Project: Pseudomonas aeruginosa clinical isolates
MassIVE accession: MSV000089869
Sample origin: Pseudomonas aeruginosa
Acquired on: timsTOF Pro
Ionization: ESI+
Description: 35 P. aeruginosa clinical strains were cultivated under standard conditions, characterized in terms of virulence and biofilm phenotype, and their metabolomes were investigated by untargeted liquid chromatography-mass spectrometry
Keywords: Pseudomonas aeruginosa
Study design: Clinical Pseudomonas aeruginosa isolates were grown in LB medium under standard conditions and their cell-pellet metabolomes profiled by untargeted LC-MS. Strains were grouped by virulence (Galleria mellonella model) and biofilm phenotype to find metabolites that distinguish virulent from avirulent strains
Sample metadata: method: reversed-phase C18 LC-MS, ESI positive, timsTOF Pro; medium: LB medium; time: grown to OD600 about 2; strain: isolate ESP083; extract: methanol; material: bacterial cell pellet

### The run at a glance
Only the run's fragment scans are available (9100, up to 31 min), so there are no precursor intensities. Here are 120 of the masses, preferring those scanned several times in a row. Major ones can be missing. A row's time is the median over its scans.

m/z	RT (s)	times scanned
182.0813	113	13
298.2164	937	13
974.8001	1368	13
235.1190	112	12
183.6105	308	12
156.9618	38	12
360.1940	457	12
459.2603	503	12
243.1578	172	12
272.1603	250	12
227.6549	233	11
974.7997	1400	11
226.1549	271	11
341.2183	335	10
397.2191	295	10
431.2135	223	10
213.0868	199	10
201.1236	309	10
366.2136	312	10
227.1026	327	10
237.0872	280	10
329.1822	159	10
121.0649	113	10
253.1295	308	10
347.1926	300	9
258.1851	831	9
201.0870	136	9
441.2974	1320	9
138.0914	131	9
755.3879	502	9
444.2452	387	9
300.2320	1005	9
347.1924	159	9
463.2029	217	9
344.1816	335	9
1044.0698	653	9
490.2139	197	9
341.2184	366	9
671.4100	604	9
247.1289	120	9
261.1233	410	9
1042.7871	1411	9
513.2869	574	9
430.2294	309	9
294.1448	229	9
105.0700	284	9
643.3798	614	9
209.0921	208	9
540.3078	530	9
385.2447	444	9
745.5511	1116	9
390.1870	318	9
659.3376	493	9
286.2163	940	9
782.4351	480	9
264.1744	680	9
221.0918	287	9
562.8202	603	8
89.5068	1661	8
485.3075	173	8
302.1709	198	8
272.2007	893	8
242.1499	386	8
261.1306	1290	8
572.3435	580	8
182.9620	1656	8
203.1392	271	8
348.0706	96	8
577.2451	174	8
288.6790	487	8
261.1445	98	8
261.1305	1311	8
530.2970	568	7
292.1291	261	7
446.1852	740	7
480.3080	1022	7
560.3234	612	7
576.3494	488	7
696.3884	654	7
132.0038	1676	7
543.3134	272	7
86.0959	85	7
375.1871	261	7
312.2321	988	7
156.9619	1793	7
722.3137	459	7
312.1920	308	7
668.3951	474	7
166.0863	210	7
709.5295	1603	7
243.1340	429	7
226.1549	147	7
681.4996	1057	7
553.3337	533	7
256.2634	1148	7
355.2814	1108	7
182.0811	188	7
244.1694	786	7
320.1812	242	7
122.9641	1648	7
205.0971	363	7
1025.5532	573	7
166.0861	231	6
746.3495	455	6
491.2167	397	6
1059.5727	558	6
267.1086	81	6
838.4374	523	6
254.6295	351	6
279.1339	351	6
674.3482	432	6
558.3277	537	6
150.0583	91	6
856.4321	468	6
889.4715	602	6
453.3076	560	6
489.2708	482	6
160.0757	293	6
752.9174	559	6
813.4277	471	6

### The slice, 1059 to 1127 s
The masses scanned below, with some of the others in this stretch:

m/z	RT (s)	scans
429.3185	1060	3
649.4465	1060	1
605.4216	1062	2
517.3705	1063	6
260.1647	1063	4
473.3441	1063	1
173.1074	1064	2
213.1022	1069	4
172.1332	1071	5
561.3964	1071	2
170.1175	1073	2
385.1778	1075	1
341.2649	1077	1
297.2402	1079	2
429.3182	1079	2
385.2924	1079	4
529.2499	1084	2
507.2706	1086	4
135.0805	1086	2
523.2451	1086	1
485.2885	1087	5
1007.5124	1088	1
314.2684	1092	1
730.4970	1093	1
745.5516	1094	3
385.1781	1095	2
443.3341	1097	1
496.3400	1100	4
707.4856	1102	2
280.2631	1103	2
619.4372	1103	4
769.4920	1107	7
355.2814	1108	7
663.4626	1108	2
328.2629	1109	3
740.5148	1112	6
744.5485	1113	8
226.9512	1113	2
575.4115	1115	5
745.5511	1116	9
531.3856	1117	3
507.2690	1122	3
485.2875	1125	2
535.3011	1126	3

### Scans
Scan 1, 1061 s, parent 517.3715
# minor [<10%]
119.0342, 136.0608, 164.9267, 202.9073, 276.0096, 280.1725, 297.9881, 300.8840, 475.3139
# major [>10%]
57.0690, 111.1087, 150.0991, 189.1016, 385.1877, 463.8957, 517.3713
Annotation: Tentative composition C28H53O8+. This scan alone may not settle the call.

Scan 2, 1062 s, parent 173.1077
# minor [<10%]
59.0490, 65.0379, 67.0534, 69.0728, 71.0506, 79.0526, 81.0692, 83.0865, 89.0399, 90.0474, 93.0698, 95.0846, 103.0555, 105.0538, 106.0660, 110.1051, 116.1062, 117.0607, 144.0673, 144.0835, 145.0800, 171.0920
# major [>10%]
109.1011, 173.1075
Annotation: Composition C11H13N2+; not identified further. This scan alone may not settle the call.

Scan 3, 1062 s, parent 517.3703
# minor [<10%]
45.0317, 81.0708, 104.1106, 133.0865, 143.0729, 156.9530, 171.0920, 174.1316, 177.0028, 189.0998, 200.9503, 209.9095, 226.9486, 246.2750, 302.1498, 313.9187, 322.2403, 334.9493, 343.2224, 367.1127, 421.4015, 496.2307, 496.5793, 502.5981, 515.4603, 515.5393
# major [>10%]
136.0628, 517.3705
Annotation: Low-mass fragments fit 171.0920 C11H11N2+, 133.0865 C6H13O3+.

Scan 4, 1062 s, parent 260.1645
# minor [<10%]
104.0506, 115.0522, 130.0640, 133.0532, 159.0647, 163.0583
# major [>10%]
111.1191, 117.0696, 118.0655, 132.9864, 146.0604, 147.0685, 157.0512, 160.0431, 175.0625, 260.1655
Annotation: [M+H]+ of C16H21NO2; a weak lead is 2-heptyl-3-hydroxy-4(1H)-Quinolone, CCCCCCCc1nc2ccccc2c(O)c1O or something close to it. This scan alone may not settle the call.
Ranked candidates for C16H21NO2 [M+H]+: 2-heptyl-3-hydroxy-4(1H)-Quinolone, CCCCCCCc1nc2ccccc2c(O)c1O 39%; not listed 61%
Assigned peaks: 117.0696 = C9H9+; 118.0655 = C8H8N+; 133.0532 = C8H7NO+•; 146.0604 = C9H8NO+; 147.0685 = C9H9NO+•; 175.0625 = C10H9NO2+•; 260.1655 = C16H22NO2+ precursor

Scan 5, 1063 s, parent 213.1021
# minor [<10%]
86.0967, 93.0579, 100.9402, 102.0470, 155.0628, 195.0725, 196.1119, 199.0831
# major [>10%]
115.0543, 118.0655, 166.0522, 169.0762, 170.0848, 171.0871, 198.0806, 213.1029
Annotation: Likely formula C13H12N2O ([M+H]+, ion C13H13N2O+). This scan alone may not settle the call.
Ranked candidates for C13H12N2O [M+H]+: Harmine, COc1ccc2c(c1)[nH]c1c(C)nccc12 10%; 6-Methoxyharman, COc1ccc2[nH]c3c(C)nccc3c2c1 4%; 7-methoxy-1-methyl-2H-pyrido[3,4-b]indole, COc1ccc2c3cc[nH]c(C)c-3nc2c1 3%; not listed 83%
Assigned peaks: 115.0543 = C9H7+ (C4H6N2O lost); 118.0655 = C8H8N+ (C5H5NO lost); 166.0522 = C11H6N2+•; 169.0762 = C11H9N2+ (C2H4O lost); 170.0848 = C11H10N2+•; 213.1029 = C13H13N2O+ precursor

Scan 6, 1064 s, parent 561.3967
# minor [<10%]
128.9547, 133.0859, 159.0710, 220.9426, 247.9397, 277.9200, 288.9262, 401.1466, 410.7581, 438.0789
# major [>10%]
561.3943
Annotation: Tentative composition C28H58NaO9+.

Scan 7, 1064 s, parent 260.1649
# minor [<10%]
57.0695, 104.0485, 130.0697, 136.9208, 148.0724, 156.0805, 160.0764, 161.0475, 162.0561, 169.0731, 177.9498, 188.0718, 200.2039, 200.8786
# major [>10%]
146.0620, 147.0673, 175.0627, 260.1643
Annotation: [M+H]+ of C16H21NO2; a weak lead is 2-heptyl-3-hydroxy-4(1H)-Quinolone, CCCCCCCc1nc2ccccc2c(O)c1O or something close to it.
Ranked candidates for C16H21NO2 [M+H]+: 2-heptyl-3-hydroxy-4(1H)-Quinolone, CCCCCCCc1nc2ccccc2c(O)c1O 38%; not listed 62%
Assigned peaks: 57.0695 = C4H9+; 147.0673 = C9H9NO+•; 156.0805 = C11H10N+; 160.0764 = C10H10NO+; 161.0475 = C9H7NO2+•; 175.0627 = C10H9NO2+•; 260.1643 = C16H22NO2+ precursor

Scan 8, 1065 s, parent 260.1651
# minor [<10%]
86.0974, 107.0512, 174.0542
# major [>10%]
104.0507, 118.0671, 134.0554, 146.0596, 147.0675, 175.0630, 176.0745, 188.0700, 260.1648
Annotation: Tentatively 2-heptyl-3-hydroxy-4(1H)-Quinolone, CCCCCCCc1nc2ccccc2c(O)c1O (C16H21NO2, [M+H]+). Class: Quinolines and derivatives.
Ranked candidates for C16H21NO2 [M+H]+: 2-heptyl-3-hydroxy-4(1H)-Quinolone, CCCCCCCc1nc2ccccc2c(O)c1O 69%; not listed 31%
Assigned peaks: 86.0974 = C5H12N+; 146.0596 = C9H8NO+; 147.0675 = C9H9NO+•; 174.0542 = C10H8NO2+ (C6H14 lost); 175.0630 = C10H9NO2+•; 188.0700 = C11H10NO2+ (C5H12 lost); 260.1648 = C16H22NO2+ precursor

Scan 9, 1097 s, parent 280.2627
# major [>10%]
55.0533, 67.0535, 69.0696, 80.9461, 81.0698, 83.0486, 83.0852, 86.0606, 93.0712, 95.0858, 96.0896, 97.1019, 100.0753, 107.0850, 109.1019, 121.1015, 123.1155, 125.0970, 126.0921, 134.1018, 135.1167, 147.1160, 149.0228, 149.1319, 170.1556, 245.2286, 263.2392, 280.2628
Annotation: Tentative composition C18H34NO+.
Assigned peaks: 55.0533 = C4H7+; 67.0535 = C5H7+; 69.0696 = C5H9+; 81.0698 = C6H9+; 83.0486 = C5H7O+; 83.0852 = C6H11+; 86.0606 = C4H8NO+; 95.0858 = C7H11+; 97.1019 = C7H13+; 100.0753 = C5H10NO+; 107.0850 = C8H11+; 109.1019 = C8H13+; 121.1015 = C9H13+; 125.0970 = C8H13O+; 126.0921 = C7H12NO+; 135.1167 = C10H15+; 147.1160 = C11H15+; 149.1319 = C11H17+; 280.2628 = C18H34NO+ precursor

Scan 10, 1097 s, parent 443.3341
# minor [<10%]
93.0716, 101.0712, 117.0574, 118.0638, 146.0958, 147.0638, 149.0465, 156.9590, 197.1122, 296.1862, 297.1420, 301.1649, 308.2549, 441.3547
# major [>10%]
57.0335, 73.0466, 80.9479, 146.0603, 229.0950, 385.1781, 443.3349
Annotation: Low-mass fragments fit 101.0712 C4H9N2O+, 57.0335 C3H5O+.

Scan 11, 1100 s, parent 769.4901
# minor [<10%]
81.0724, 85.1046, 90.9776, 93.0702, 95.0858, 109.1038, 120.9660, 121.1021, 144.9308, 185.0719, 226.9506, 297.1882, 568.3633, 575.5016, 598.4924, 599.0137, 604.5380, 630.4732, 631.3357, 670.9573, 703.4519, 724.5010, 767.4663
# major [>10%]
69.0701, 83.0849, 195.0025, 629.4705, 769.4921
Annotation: Low-mass fragments fit 93.0702 C7H9+, 69.0701 C5H9+.

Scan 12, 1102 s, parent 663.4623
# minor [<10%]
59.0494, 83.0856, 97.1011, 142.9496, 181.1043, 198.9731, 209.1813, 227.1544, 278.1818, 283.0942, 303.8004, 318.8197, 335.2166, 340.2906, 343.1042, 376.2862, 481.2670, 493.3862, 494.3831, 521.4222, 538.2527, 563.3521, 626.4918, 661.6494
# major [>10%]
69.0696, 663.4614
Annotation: Low-mass fragments fit 97.1011 C7H13+, 83.0856 C6H11+, 69.0696 C5H9+, 59.0494 C3H7O+.

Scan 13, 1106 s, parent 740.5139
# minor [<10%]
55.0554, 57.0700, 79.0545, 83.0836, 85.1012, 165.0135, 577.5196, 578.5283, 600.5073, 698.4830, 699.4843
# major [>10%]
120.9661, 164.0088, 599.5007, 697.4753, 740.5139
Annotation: Low-mass fragments fit 85.1012 C6H13+, 57.0700 C4H9+.

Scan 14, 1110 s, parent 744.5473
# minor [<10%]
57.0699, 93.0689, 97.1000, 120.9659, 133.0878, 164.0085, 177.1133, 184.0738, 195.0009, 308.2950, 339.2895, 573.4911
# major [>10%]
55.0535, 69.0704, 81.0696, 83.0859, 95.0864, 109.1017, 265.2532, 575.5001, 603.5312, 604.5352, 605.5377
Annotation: Low-mass fragments fit 109.1017 C8H13+, 83.0859 C6H11+, 81.0696 C6H9+, 69.0704 C5H9+, 57.0699 C4H9+.

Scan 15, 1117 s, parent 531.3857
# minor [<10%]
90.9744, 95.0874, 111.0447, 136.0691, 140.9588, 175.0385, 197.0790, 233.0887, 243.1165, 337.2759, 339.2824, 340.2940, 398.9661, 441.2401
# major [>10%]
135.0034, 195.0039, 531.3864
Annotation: Tentative composition C27H56NaO8+. Another ion of the same compound would help confirm this.

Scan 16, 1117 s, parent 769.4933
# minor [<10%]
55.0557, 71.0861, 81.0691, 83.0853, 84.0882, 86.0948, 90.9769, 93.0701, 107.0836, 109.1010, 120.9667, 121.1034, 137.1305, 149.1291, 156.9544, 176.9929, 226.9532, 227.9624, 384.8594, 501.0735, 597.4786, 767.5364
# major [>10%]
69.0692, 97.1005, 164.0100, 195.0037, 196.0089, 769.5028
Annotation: Low-mass fragments fit 93.0701 C7H9+, 83.0853 C6H11+.

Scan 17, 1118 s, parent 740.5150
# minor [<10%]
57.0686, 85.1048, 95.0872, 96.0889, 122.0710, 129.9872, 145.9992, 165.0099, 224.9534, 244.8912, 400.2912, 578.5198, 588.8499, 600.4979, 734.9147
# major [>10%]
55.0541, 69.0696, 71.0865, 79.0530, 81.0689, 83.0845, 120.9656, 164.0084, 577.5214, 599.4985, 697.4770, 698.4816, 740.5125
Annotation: Low-mass fragments fit 69.0696 C5H9+, 55.0541 C4H7+.

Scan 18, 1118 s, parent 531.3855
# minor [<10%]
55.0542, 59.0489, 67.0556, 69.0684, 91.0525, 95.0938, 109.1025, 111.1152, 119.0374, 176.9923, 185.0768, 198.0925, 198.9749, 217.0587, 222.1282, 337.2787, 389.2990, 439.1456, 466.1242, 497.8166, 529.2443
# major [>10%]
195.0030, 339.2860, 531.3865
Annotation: Tentative composition C27H56NaO8+. Another ion of the same compound would help confirm this.

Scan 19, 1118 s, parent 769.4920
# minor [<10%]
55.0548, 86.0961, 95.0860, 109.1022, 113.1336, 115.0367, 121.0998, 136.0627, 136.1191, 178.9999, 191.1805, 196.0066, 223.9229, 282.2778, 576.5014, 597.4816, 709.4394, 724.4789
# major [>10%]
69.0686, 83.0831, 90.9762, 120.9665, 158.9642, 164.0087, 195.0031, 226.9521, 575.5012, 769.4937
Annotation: Low-mass fragments fit 95.0860 C7H11+, 86.0961 C5H12N+, 55.0548 C4H7+.

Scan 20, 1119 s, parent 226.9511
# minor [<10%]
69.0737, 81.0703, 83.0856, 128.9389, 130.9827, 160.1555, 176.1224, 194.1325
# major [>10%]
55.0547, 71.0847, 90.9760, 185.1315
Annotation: Reads as salt cluster ion. This scan alone may not settle the call.

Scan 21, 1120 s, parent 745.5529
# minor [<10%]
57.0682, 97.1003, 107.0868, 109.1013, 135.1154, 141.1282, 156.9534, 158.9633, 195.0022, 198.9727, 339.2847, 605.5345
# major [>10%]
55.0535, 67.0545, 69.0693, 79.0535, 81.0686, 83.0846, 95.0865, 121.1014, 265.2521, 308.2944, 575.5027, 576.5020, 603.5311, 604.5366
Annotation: Low-mass fragments fit 121.1014 C9H13+, 109.1013 C8H13+, 69.0693 C5H9+, 67.0545 C5H7+.

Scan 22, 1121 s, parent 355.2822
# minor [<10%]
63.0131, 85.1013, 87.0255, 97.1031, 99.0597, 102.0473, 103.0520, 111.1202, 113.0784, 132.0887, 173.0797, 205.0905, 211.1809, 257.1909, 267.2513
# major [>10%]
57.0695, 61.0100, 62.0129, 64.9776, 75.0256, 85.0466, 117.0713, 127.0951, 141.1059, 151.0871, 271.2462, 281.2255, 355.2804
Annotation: Tentative composition C24H36NO+. The selected precursor is its M+1 isotope peak.

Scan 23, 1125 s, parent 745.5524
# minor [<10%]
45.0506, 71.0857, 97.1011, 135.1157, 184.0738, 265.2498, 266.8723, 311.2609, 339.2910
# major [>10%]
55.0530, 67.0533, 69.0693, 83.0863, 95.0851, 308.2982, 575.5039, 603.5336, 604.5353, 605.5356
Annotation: Low-mass fragments fit 97.1011 C7H13+, 95.0851 C7H11+, 69.0693 C5H9+.

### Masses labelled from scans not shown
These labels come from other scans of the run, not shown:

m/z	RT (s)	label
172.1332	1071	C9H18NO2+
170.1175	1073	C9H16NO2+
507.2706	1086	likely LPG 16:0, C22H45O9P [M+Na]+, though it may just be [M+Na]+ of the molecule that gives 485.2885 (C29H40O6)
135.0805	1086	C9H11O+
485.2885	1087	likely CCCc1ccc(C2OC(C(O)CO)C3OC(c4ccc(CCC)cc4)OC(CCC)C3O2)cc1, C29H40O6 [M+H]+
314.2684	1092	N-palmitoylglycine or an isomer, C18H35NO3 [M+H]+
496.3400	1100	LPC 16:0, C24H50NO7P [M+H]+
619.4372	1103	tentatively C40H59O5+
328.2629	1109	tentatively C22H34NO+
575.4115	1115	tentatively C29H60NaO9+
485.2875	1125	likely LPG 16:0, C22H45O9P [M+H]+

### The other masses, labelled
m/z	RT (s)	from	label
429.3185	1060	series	likely a PEG-type polymer or detergent, in a series 44.026 Da apart in neutral mass
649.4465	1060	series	likely a PEG-type polymer or detergent, in a series 44.026 Da apart in neutral mass
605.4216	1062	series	likely a PEG-type polymer or detergent, in a series 44.026 Da apart in neutral mass
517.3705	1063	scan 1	tentatively C28H53O8+, in a PEG-type series, so probably a contaminant
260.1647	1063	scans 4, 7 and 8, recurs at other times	tentatively 2-heptyl-3-hydroxy-4(1H)-Quinolone or an isomer, C16H21NO2 [M+H]+ (perhaps background, or a peak's tail)
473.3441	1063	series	likely a PEG-type polymer or detergent, in a series 44.026 Da apart in neutral mass
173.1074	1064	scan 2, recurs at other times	probably C11H13N2+ (perhaps background, or a peak's tail)
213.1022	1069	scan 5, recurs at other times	probably C13H12N2O [M+H]+ (perhaps background, or a peak's tail)
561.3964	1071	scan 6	tentatively C28H58NaO9+, in a PEG-type series, so probably a contaminant
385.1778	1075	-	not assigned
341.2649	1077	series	likely a PEG-type polymer or detergent, in a series 44.026 Da apart in neutral mass
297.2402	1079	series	likely a PEG-type polymer or detergent, in a series 44.026 Da apart in neutral mass
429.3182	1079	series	likely a PEG-type polymer or detergent, in a series 44.026 Da apart in neutral mass
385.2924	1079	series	likely a PEG-type polymer or detergent, in a series 44.026 Da apart in neutral mass
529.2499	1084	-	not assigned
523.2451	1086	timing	probably [M+K]+ of the molecule that gives 485.2885 (C29H40O6)
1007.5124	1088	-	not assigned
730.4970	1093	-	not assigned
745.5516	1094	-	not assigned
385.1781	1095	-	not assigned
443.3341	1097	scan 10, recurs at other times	not assigned (perhaps background, or a peak's tail)
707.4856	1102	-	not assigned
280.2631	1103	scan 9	tentatively C18H34NO+
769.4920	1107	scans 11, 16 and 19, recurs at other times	not assigned (perhaps background, or a peak's tail)
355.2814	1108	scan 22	perhaps an isotope peak of C24H36NO+
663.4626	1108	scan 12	not assigned
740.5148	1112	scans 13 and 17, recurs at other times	not assigned (perhaps background, or a peak's tail)
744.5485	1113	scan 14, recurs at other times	not assigned (perhaps background, or a peak's tail)
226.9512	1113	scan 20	probably a salt cluster ion
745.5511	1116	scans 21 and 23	not assigned
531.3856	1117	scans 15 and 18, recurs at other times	tentatively C27H56NaO8+ (perhaps background, or a peak's tail)
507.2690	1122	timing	probably [M+Na]+ of the molecule that gives 485.2875 (likely LPG 16:0)
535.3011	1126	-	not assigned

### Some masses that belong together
- At 1087 s, 2 masses probably come from one molecule, likely CCCc1ccc(C2OC(C(O)CO)C3OC(c4ccc(CCC)cc4)OC(CCC)C3O2)cc1 (C29H40O6): 485.2885 [M+H]+ and 523.2451 [M+K]+.
- At 1125 s, 2 masses probably come from one molecule, likely LPG 16:0 (C22H45O9P): 485.2875 [M+H]+ and 507.2690 [M+Na]+.